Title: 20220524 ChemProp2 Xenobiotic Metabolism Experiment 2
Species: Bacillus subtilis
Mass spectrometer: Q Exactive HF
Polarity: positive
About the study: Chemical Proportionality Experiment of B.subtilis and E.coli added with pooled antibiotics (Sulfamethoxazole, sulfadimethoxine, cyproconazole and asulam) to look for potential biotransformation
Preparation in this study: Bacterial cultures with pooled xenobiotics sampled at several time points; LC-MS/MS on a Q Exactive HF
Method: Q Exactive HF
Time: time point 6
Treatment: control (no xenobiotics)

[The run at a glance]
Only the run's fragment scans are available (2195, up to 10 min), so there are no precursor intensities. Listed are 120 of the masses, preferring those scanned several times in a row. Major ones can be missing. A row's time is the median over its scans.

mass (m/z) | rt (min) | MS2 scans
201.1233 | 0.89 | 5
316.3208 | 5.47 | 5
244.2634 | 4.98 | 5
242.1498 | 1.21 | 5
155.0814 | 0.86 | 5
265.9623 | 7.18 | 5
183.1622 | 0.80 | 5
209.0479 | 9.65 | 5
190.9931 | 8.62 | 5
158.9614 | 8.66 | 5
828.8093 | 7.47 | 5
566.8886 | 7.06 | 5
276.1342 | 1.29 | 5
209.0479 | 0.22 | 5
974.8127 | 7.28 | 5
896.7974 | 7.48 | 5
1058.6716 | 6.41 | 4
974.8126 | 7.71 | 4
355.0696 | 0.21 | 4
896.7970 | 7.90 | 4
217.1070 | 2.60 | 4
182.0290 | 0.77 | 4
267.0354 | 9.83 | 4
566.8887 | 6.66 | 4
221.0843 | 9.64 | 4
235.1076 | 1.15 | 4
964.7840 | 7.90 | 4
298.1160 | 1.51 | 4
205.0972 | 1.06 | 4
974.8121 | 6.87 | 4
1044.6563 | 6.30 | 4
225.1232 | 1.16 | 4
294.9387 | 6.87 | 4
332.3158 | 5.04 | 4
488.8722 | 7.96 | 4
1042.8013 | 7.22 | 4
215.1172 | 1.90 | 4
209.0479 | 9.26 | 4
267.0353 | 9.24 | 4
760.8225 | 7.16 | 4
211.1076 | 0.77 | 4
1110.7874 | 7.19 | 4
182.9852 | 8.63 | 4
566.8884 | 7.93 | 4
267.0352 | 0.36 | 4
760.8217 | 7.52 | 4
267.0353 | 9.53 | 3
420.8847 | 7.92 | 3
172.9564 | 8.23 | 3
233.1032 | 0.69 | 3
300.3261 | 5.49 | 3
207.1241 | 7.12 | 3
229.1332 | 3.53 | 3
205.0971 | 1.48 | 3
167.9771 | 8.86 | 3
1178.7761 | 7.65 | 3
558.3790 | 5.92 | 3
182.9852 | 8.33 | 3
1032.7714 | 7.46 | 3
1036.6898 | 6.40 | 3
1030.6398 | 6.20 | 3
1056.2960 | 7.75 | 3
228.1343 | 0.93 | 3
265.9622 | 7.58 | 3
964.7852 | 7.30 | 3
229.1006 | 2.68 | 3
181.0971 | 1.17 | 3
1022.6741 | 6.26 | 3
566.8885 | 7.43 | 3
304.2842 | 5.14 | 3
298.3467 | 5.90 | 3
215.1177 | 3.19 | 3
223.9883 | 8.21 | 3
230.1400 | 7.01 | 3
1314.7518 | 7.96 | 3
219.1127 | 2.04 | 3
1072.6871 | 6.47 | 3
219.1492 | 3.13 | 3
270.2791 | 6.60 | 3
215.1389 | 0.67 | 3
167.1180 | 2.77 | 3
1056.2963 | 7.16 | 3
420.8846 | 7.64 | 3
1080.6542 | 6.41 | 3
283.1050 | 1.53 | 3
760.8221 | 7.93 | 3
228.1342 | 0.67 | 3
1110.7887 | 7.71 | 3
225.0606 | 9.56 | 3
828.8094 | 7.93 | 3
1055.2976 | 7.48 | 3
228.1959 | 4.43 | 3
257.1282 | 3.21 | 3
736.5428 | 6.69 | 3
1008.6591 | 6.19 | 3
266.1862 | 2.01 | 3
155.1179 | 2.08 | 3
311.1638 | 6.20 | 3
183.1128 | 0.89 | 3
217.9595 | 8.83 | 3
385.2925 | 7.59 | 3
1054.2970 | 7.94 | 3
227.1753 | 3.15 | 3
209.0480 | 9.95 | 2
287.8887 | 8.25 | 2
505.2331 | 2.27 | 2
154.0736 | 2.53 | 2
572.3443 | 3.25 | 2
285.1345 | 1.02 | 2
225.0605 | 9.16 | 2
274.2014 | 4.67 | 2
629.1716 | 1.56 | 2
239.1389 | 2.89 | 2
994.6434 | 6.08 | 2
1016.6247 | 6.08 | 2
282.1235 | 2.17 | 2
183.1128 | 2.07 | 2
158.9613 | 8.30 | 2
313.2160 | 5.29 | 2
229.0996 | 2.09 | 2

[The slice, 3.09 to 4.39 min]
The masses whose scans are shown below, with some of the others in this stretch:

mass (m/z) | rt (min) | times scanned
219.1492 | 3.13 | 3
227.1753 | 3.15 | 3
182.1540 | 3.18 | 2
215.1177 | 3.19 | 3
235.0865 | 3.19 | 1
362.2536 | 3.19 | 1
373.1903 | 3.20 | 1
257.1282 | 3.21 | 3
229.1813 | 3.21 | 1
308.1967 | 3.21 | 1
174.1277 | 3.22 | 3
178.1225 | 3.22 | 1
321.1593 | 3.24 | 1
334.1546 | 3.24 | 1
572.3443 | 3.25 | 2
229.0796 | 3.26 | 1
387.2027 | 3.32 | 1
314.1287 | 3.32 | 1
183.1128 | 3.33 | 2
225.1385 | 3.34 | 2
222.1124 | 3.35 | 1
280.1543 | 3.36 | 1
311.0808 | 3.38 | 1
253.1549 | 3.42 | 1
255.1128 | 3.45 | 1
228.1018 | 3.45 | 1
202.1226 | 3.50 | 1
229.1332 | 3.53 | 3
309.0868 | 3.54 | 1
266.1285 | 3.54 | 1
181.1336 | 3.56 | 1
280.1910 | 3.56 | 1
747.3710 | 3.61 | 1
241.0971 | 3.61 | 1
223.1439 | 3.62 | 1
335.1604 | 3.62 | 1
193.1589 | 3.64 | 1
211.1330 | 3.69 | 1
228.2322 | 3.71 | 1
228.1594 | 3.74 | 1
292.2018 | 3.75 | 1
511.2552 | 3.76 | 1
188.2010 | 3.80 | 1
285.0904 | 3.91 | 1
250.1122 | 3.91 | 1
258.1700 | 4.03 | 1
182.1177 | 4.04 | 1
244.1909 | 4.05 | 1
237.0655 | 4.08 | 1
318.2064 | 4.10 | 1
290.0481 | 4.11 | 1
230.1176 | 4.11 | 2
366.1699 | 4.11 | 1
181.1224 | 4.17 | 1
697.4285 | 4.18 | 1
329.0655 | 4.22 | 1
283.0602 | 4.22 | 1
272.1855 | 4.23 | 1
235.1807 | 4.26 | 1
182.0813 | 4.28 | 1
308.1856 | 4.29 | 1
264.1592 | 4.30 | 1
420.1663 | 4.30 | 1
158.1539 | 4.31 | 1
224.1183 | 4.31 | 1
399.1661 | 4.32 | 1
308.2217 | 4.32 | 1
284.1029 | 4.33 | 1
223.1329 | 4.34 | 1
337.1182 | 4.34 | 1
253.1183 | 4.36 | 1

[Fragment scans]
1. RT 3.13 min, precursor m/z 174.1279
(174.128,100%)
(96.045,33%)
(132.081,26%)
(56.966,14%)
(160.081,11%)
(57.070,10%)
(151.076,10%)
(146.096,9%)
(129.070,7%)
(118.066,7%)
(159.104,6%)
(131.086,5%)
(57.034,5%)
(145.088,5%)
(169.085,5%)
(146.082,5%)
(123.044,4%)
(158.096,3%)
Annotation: Composition C12H16N+; not identified further.

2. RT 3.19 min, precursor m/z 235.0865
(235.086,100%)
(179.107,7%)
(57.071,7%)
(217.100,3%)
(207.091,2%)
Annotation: Ion formula probably C15H11N2O+. This scan alone may not settle the call.

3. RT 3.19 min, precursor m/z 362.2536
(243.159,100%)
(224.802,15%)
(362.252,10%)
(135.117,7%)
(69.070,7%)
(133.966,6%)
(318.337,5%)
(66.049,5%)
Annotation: Ion formula probably C18H36NO6+.
Peak assignments: 69.070 C5H9+ | 135.117 C10H15+ | 243.159 C13H23O4+ | 362.252 C18H36NO6+ precursor

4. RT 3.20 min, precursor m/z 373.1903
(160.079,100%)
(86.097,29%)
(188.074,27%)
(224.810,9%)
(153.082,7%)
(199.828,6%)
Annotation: By mass alone: 86.097 C5H12N+. Possible markers: 86.097 (leucine or isoleucine immonium). Tentative formulas, best first: C16H29N4O4S+ 0.17. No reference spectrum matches.

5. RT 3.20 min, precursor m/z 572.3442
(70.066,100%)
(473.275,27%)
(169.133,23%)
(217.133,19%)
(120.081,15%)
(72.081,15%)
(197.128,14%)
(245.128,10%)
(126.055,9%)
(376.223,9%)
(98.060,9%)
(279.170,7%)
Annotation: Tentatively CC(C)CC(NC(=O)C(Cc1ccccc1)NC(=O)C1CCCN1C(=O)C1CCCN1C(=O)C(N)C(C)C)C(=O)O or a related isomer (C30H45N5O6, [M+H]+). Likely class: Polypeptides.
Peak assignments: 70.066 C4H8N+ | 72.081 C4H10N+ | 98.060 C5H8NO+ | 120.081 C8H10N+ | 126.055 C6H8NO2+ | 169.133 C9H17N2O+ | 197.128 C10H17N2O2+ | 217.133 C13H17N2O+ | 245.128 C14H17N2O2+ | 279.170 C15H23N2O3+ | 376.223 C20H30N3O4+ | 473.275 C25H37N4O5+

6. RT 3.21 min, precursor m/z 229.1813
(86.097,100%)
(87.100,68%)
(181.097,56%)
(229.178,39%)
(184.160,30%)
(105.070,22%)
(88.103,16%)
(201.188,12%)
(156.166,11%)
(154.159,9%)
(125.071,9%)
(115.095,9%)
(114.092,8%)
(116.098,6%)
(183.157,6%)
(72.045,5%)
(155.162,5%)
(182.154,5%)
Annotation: Ion formula probably C12H23N2O2+. What was isolated is the M+2 isotope of that ion.

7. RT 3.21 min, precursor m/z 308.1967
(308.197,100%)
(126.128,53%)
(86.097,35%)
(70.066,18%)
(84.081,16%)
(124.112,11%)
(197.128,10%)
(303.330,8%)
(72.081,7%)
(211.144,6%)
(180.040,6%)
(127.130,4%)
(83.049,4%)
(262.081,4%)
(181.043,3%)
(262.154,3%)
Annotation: C16H26N3O3+; most likely C16H25N3O3 as [M+H]+. No structure assigned.
Peak assignments: 70.066 C4H8N+ | 72.081 C4H10N+ | 83.049 C5H7O+ | 84.081 C5H10N+ | 86.097 C5H12N+ | 124.112 C8H14N+ | 126.128 C8H16N+ | 180.040 C7H6N3O3+ | 211.144 C11H19N2O2+ | 308.197 C16H26N3O3+ precursor
Possible structures for C16H25N3O3 [M+H]+ (probability): CC(C)C1C(=O)N2CCCC2C(=O)N2CCCC2C(=O)N1C (in silico) (0.13) | not listed (0.87)

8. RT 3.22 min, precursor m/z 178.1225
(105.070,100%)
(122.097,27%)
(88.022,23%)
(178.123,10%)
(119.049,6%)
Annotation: [M+H]+ of C11H15NO, probably N-Phenethylpropionamide, CCC(=O)NCCc1ccccc1. Likely class: Benzene and substituted derivatives.
Peak assignments: 105.070 C8H9+ from *CCc1ccccc1 | 119.049 C8H7O+ | 122.097 C8H12N+ from *NCCc1ccccc1 | 178.123 C11H16NO+ precursor
Possible structures for C11H15NO [M+H]+ (probability): N-Phenethylpropionamide, CCC(=O)NCCc1ccccc1 (0.76) | not listed (0.24)

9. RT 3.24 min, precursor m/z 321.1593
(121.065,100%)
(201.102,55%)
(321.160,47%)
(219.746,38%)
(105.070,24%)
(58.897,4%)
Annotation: C20H21N2O2+; most likely C20H20N2O2 as [M+H]+. No structure assigned.
Peak assignments: 105.070 C8H9+ | 121.065 C8H9O+ | 201.102 C12H13N2O+ | 321.160 C20H21N2O2+ precursor

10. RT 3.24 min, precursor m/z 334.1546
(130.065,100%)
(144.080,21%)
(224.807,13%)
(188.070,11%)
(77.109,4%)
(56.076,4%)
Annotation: [M+H]+ of C20H19N3O2; best candidate, uncertain: O=C(O)C(Cc1c[nH]c2ccccc12)NCc1c[nH]c2ccccc12. Likely class: Indoles and derivatives.
Peak assignments: 130.065 C9H8N+ | 144.080 C10H10N+ | 188.070 C11H10NO2+
Possible structures for C20H19N3O2 [M+H]+ (probability): O=C(O)C(Cc1c[nH]c2ccccc12)NCc1c[nH]c2ccccc12 (0.66) | not listed (0.34)

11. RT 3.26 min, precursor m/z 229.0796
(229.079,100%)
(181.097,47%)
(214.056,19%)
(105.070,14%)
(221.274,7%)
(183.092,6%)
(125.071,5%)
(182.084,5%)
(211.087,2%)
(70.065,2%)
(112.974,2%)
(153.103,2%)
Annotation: Ion formula probably C13H13N2S+. The call may need more than this one scan.

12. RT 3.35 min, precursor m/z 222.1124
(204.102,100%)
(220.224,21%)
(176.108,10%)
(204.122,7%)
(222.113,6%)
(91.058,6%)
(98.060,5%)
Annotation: C12H16NO3+; most likely C12H15NO3 as [M+H]+. No structure assigned.
Peak assignments: 98.060 C5H8NO+ | 176.108 C11H14NO+ | 204.102 C12H14NO2+ | 222.113 C12H16NO3+ precursor

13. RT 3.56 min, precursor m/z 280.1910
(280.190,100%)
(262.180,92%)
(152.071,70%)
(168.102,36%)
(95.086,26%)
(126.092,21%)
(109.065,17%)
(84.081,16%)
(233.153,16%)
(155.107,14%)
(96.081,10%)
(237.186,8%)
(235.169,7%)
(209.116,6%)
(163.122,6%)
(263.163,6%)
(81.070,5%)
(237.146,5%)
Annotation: Composition C16H26NO3+; not identified further.
Peak assignments: 81.070 C6H9+ | 84.081 C5H10N+ | 95.086 C7H11+ | 96.081 C6H10N+ | 109.065 C7H9O+ | 126.092 C7H12NO+ | 152.071 C8H10NO2+ | 155.107 C9H15O2+ | 168.102 C9H14NO2+ | 233.153 C15H21O2+ | 235.169 C15H23O2+ | 237.186 C15H25O2+ | 262.180 C16H24NO2+ | 280.190 C16H26NO3+ precursor

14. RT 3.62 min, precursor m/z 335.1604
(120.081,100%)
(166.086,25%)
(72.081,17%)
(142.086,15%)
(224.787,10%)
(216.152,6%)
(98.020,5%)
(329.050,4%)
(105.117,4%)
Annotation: C17H23N2O5+; most likely C17H22N2O5 as [M+H]+. No structure assigned. Likely class: Carboxylic acids and derivatives.
Peak assignments: 72.081 C4H10N+ | 120.081 C8H10N+ | 142.086 C7H12NO2+ | 166.086 C9H12NO2+
Possible structures for C17H22N2O5 [M+H]+ (probability): CC(=O)C(=O)NC(C(=O)NC(Cc1ccccc1)C(=O)O)C(C)C (in silico) (0.20) | not listed (0.80)

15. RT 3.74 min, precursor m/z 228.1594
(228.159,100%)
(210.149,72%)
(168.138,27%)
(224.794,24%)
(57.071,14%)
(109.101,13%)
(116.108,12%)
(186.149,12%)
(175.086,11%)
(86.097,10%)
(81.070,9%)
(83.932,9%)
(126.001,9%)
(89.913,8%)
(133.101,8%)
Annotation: Composition C12H22NO3+; not identified further.
Peak assignments: 57.071 C4H9+ | 81.070 C6H9+ | 86.097 C5H12N+ | 109.101 C8H13+ | 116.108 C6H14NO+ | 133.101 C10H13+ | 168.138 C10H18NO+ | 186.149 C10H20NO2+ | 210.149 C12H20NO2+ | 228.159 C12H22NO3+ precursor

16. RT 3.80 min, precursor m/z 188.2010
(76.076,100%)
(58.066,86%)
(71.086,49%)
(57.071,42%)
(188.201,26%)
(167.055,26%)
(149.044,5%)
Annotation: C11H26NO+; most likely C11H25NO as [M+H]+. No structure assigned.
Peak assignments: 57.071 C4H9+ | 58.066 C3H8N+ | 71.086 C5H11+ | 76.076 C3H10NO+ | 188.201 C11H26NO+ precursor
Possible structures for C11H25NO [M+H]+ (probability): CCCCC(CC)COCCCN (0.26) | 3-(octan-3-ylamino)propan-1-ol, CCCCCC(CC)NCCCO (0.12) | CCCCCC(CC)NCC(C)O (in silico) (0.09) | not listed (0.53)

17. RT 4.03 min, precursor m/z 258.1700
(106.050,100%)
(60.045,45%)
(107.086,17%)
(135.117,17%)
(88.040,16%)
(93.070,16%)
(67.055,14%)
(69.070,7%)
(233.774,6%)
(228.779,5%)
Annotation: Composition C13H24NO4+; not identified further.
Peak assignments: 60.045 C2H6NO+ | 67.055 C5H7+ | 69.070 C5H9+ | 88.040 C3H6NO2+ | 93.070 C7H9+ | 106.050 C3H8NO3+ | 107.086 C8H11+ | 135.117 C10H15+

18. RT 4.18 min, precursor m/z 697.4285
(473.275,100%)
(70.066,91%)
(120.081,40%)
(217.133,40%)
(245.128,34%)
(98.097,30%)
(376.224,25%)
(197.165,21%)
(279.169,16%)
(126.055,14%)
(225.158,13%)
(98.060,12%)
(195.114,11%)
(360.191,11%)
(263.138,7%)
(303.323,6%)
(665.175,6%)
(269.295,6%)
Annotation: By mass alone: 126.055 C6H8NO2+, 120.081 C8H10N+, 98.097 C6H12N+, 98.060 C5H8NO+, 70.066 C4H8N+. Possible markers: 120.081 (phenylalanine immonium), 70.066 (proline immonium). No formula scored well. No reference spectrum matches.

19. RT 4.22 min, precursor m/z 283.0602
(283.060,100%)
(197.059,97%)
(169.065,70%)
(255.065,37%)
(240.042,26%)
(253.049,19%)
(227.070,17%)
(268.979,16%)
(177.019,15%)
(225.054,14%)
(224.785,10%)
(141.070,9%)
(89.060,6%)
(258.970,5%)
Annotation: Composition C16H11O5+; not identified further.
Peak assignments: 169.065 C12H9O+ | 177.019 C9H5O4+ | 197.059 C13H9O2+ | 227.070 C14H11O3+ | 240.042 C14H8O4+• | 253.049 C15H9O4+ | 255.065 C15H11O4+ | 283.060 C16H11O5+ precursor

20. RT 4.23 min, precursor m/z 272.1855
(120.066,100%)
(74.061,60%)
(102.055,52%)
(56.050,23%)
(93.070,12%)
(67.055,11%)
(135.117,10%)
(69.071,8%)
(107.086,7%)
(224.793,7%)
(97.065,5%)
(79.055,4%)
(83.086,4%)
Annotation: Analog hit: Thr-C11:0 | CCCCCCCCCCC(=O)NC(C(=O)O)C(C)O | [M+H]+ | delta -16.0313 | -CH4. Ion C14H26NO4+, neutral C14H25NO4.
Peak assignments: 56.050 C3H6N+ | 67.055 C5H7+ | 69.071 C5H9+ | 74.061 C3H8NO+ | 79.055 C6H7+ | 83.086 C6H11+ | 93.070 C7H9+ | 102.055 C4H8NO2+ | 120.066 C4H10NO3+ | 135.117 C10H15+

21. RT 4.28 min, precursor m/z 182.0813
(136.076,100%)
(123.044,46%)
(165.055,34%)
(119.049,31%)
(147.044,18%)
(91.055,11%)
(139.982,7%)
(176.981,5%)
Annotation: Level 2: Tyrosine | C9H11NO3 | [M+H]+ | NC(Cc1ccc(O)cc1)C(=O)O. Class: Organic acids and derivatives > Carboxylic acids and derivatives.
Peak assignments: 91.055 C7H7+ | 119.049 C8H7O+ | 123.044 C7H7O2+ | 136.076 C8H10NO+ | 147.044 C9H7O2+ | 165.055 C9H9O3+

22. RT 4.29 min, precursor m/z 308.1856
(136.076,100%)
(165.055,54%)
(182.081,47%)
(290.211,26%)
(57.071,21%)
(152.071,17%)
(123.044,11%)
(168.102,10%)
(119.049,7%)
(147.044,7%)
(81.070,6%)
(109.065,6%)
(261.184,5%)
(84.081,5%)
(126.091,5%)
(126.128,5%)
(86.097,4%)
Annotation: C17H25NO4, [M+H]+: Tyr-C8:0 or an isomer (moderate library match). CCCCCCCC(=O)NC(Cc1ccc(O)cc1)C(=O)O. (Carboxylic acids and derivatives).
Peak assignments: 57.071 C4H9+ | 119.049 C8H7O+ | 123.044 C7H7O2+ | 136.076 C8H10NO+ | 147.044 C9H7O2+ | 165.055 C9H9O3+ | 182.081 C9H12NO3+

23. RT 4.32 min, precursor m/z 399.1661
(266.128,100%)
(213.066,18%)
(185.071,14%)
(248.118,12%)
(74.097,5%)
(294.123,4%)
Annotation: C20H23N4O5+; most likely C20H22N4O5 as [M+H]+. No structure assigned.
Peak assignments: 74.097 C4H12N+ | 185.071 C11H9N2O+ | 213.066 C12H9N2O2+ | 248.118 C16H14N3+ | 266.128 C16H16N3O+
Possible structures for C20H22N4O5 [M+H]+ (probability): CC(C)C(NC(=O)c1cc2c(cn1)[nH]c1ccccc12)C(=O)NC(CO)C(=O)O (in silico) (0.21) | not listed (0.79)

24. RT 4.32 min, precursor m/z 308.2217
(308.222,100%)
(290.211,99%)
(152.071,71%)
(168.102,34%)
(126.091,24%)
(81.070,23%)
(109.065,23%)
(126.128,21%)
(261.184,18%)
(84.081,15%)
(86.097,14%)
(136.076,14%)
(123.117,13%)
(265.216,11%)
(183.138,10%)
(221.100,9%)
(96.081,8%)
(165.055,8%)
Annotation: Composition C18H30NO3+; not identified further.
Peak assignments: 81.070 C6H9+ | 84.081 C5H10N+ | 86.097 C5H12N+ | 96.081 C6H10N+ | 109.065 C7H9O+ | 123.117 C9H15+ | 126.091 C7H12NO+ | 126.128 C8H16N+ | 136.076 C8H10NO+ | 152.071 C8H10NO2+ | 165.055 C9H9O3+ | 168.102 C9H14NO2+ | 183.138 C11H19O2+ | 265.216 C17H29O2+ | 290.211 C18H28NO2+ | 308.222 C18H30NO3+ precursor

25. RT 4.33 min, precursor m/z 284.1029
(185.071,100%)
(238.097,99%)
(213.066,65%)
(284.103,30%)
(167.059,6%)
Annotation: C15H14N3O3+; most likely C15H13N3O3 as [M+H]+. No structure assigned.
Peak assignments: 185.071 C11H9N2O+ | 213.066 C12H9N2O2+ | 238.097 C14H12N3O+ | 284.103 C15H14N3O3+ precursor
Possible structures for C15H13N3O3 [M+H]+ (probability): 2-(9H-pyrido[3,4-b]indole-3-carbonylamino)propanoic acid, CC(NC(=O)c1cc2c(cn1)[nH]c1ccccc12)C(=O)O (0.29) | CC(NC(=O)c1nccc2c1[nH]c1ccccc12)C(=O)O (in silico) (0.15) | not listed (0.56)

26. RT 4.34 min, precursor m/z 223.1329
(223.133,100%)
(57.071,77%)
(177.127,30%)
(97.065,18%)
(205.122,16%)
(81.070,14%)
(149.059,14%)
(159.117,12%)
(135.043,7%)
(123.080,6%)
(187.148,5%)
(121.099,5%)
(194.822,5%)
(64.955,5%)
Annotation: C13H19O3+; most likely C13H18O3 as [M+H]+. No structure assigned.
Peak assignments: 57.071 C4H9+ | 81.070 C6H9+ | 97.065 C6H9O+ | 123.080 C8H11O+ | 135.043 C8H7O2+ | 149.059 C9H9O2+ | 159.117 C12H15+ | 177.127 C12H17O+ | 205.122 C13H17O2+ | 223.133 C13H19O3+ precursor

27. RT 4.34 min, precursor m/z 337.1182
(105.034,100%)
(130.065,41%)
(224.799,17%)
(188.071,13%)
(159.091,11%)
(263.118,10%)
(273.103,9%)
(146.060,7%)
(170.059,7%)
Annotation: [M+H]+ of C19H16N2O4; best candidate, uncertain: O=C(NC(Cc1c[nH]c2ccccc12)C(=O)O)C(=O)c1ccccc1.
Peak assignments: 105.034 C7H5O+ | 130.065 C9H8N+ | 146.060 C9H8NO+ | 159.091 C10H11N2+ | 170.059 C11H8NO+ | 188.071 C11H10NO2+ | 263.118 C17H15N2O+ | 273.103 C18H13N2O+
Possible structures for C19H16N2O4 [M+H]+ (probability): O=C(NC(Cc1c[nH]c2ccccc12)C(=O)O)C(=O)c1ccccc1 (0.67) | not listed (0.33)

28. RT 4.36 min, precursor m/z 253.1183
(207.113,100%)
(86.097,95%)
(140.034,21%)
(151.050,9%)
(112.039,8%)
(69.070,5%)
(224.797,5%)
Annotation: C12H17N2O4+; most likely C12H16N2O4 as [M+H]+. No structure assigned. Likely class: Carboxylic acids and derivatives.
Peak assignments: 69.070 C5H9+ | 86.097 C5H12N+ | 112.039 C5H6NO2+ | 140.034 C6H6NO3+ | 151.050 C7H7N2O2+ | 207.113 C11H15N2O2+
Possible structures for C12H16N2O4 [M+H]+ (probability): CCC(C)C(NC(=O)c1ncccc1O)C(=O)O (0.16) | not listed (0.84)

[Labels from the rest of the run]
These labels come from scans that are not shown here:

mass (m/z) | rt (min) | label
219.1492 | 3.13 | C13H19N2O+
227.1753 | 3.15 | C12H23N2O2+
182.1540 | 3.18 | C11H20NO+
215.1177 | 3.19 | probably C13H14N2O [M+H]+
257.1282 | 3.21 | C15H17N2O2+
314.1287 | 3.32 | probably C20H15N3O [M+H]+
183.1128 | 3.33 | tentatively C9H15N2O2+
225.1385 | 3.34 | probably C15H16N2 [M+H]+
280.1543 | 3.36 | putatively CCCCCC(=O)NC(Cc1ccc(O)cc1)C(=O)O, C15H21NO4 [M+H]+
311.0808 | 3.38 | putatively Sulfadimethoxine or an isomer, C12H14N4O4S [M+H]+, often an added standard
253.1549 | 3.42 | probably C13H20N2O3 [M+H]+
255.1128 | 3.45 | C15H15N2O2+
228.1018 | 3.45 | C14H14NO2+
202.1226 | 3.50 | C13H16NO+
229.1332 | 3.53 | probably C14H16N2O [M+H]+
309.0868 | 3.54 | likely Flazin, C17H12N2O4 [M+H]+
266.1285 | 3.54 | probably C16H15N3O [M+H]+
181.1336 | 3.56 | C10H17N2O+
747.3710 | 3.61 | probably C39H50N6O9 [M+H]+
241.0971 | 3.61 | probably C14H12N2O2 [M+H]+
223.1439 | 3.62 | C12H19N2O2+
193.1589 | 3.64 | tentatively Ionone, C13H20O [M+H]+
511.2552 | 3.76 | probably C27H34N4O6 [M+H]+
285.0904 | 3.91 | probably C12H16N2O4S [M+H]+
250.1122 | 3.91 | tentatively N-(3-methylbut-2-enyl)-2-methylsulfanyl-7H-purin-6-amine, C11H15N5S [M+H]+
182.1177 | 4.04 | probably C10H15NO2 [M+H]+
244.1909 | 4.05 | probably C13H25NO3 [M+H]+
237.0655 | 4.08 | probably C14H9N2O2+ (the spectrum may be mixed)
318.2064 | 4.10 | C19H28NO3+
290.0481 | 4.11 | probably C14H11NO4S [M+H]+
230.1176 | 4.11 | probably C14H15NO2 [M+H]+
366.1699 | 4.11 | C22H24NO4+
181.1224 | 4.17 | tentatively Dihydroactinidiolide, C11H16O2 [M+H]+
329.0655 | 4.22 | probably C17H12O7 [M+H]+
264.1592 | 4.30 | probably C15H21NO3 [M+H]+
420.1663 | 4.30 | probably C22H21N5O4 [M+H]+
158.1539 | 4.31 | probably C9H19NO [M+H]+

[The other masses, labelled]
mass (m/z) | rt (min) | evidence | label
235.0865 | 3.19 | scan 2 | tentatively C15H11N2O+
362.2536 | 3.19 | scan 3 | tentatively C18H36NO6+
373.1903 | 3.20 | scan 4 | unknown
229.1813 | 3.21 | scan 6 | perhaps an isotope peak of C12H23N2O2+
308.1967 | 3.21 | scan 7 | probably C16H25N3O3 [M+H]+
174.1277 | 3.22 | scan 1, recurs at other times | probably C12H16N+ (perhaps background, or a peak's tail)
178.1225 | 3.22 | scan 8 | likely N-Phenethylpropionamide, C11H15NO [M+H]+
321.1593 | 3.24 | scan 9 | probably C20H20N2O2 [M+H]+
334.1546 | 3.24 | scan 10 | tentatively O=C(O)C(Cc1c[nH]c2ccccc12)NCc1c[nH]c2ccccc12, C20H19N3O2 [M+H]+
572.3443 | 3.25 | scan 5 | tentatively CC(C)CC(NC(=O)C(Cc1ccccc1)NC(=O)C1CCCN1C(=O)C1CCCN1C(=O)C(N)C(C)C)C(=O)O or an isomer, C30H45N5O6 [M+H]+
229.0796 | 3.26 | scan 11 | tentatively C13H13N2S+
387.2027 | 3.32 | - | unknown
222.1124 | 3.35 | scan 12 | probably C12H15NO3 [M+H]+
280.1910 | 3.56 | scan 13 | C16H26NO3+
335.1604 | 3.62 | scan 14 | probably C17H22N2O5 [M+H]+
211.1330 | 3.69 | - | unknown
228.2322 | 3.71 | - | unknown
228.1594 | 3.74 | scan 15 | C12H22NO3+
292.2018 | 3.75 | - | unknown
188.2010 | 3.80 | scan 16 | probably C11H25NO [M+H]+
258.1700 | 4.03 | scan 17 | C13H24NO4+
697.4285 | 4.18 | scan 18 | unknown
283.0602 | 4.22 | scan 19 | C16H11O5+
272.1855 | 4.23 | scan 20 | probably C14H25NO4 [M+H]+
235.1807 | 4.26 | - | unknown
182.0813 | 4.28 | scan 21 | putatively Tyrosine, C9H11NO3 [M+H]+
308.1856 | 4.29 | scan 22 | tentatively Tyr-C8:0 or an isomer, C17H25NO4 [M+H]+
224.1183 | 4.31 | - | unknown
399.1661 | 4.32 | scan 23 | probably C20H22N4O5 [M+H]+
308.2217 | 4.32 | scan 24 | C18H30NO3+
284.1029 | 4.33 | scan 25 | probably C15H13N3O3 [M+H]+
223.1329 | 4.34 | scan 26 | probably C13H18O3 [M+H]+
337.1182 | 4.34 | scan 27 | tentatively O=C(NC(Cc1c[nH]c2ccccc12)C(=O)O)C(=O)c1ccccc1, C19H16N2O4 [M+H]+
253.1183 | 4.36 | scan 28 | probably C12H16N2O4 [M+H]+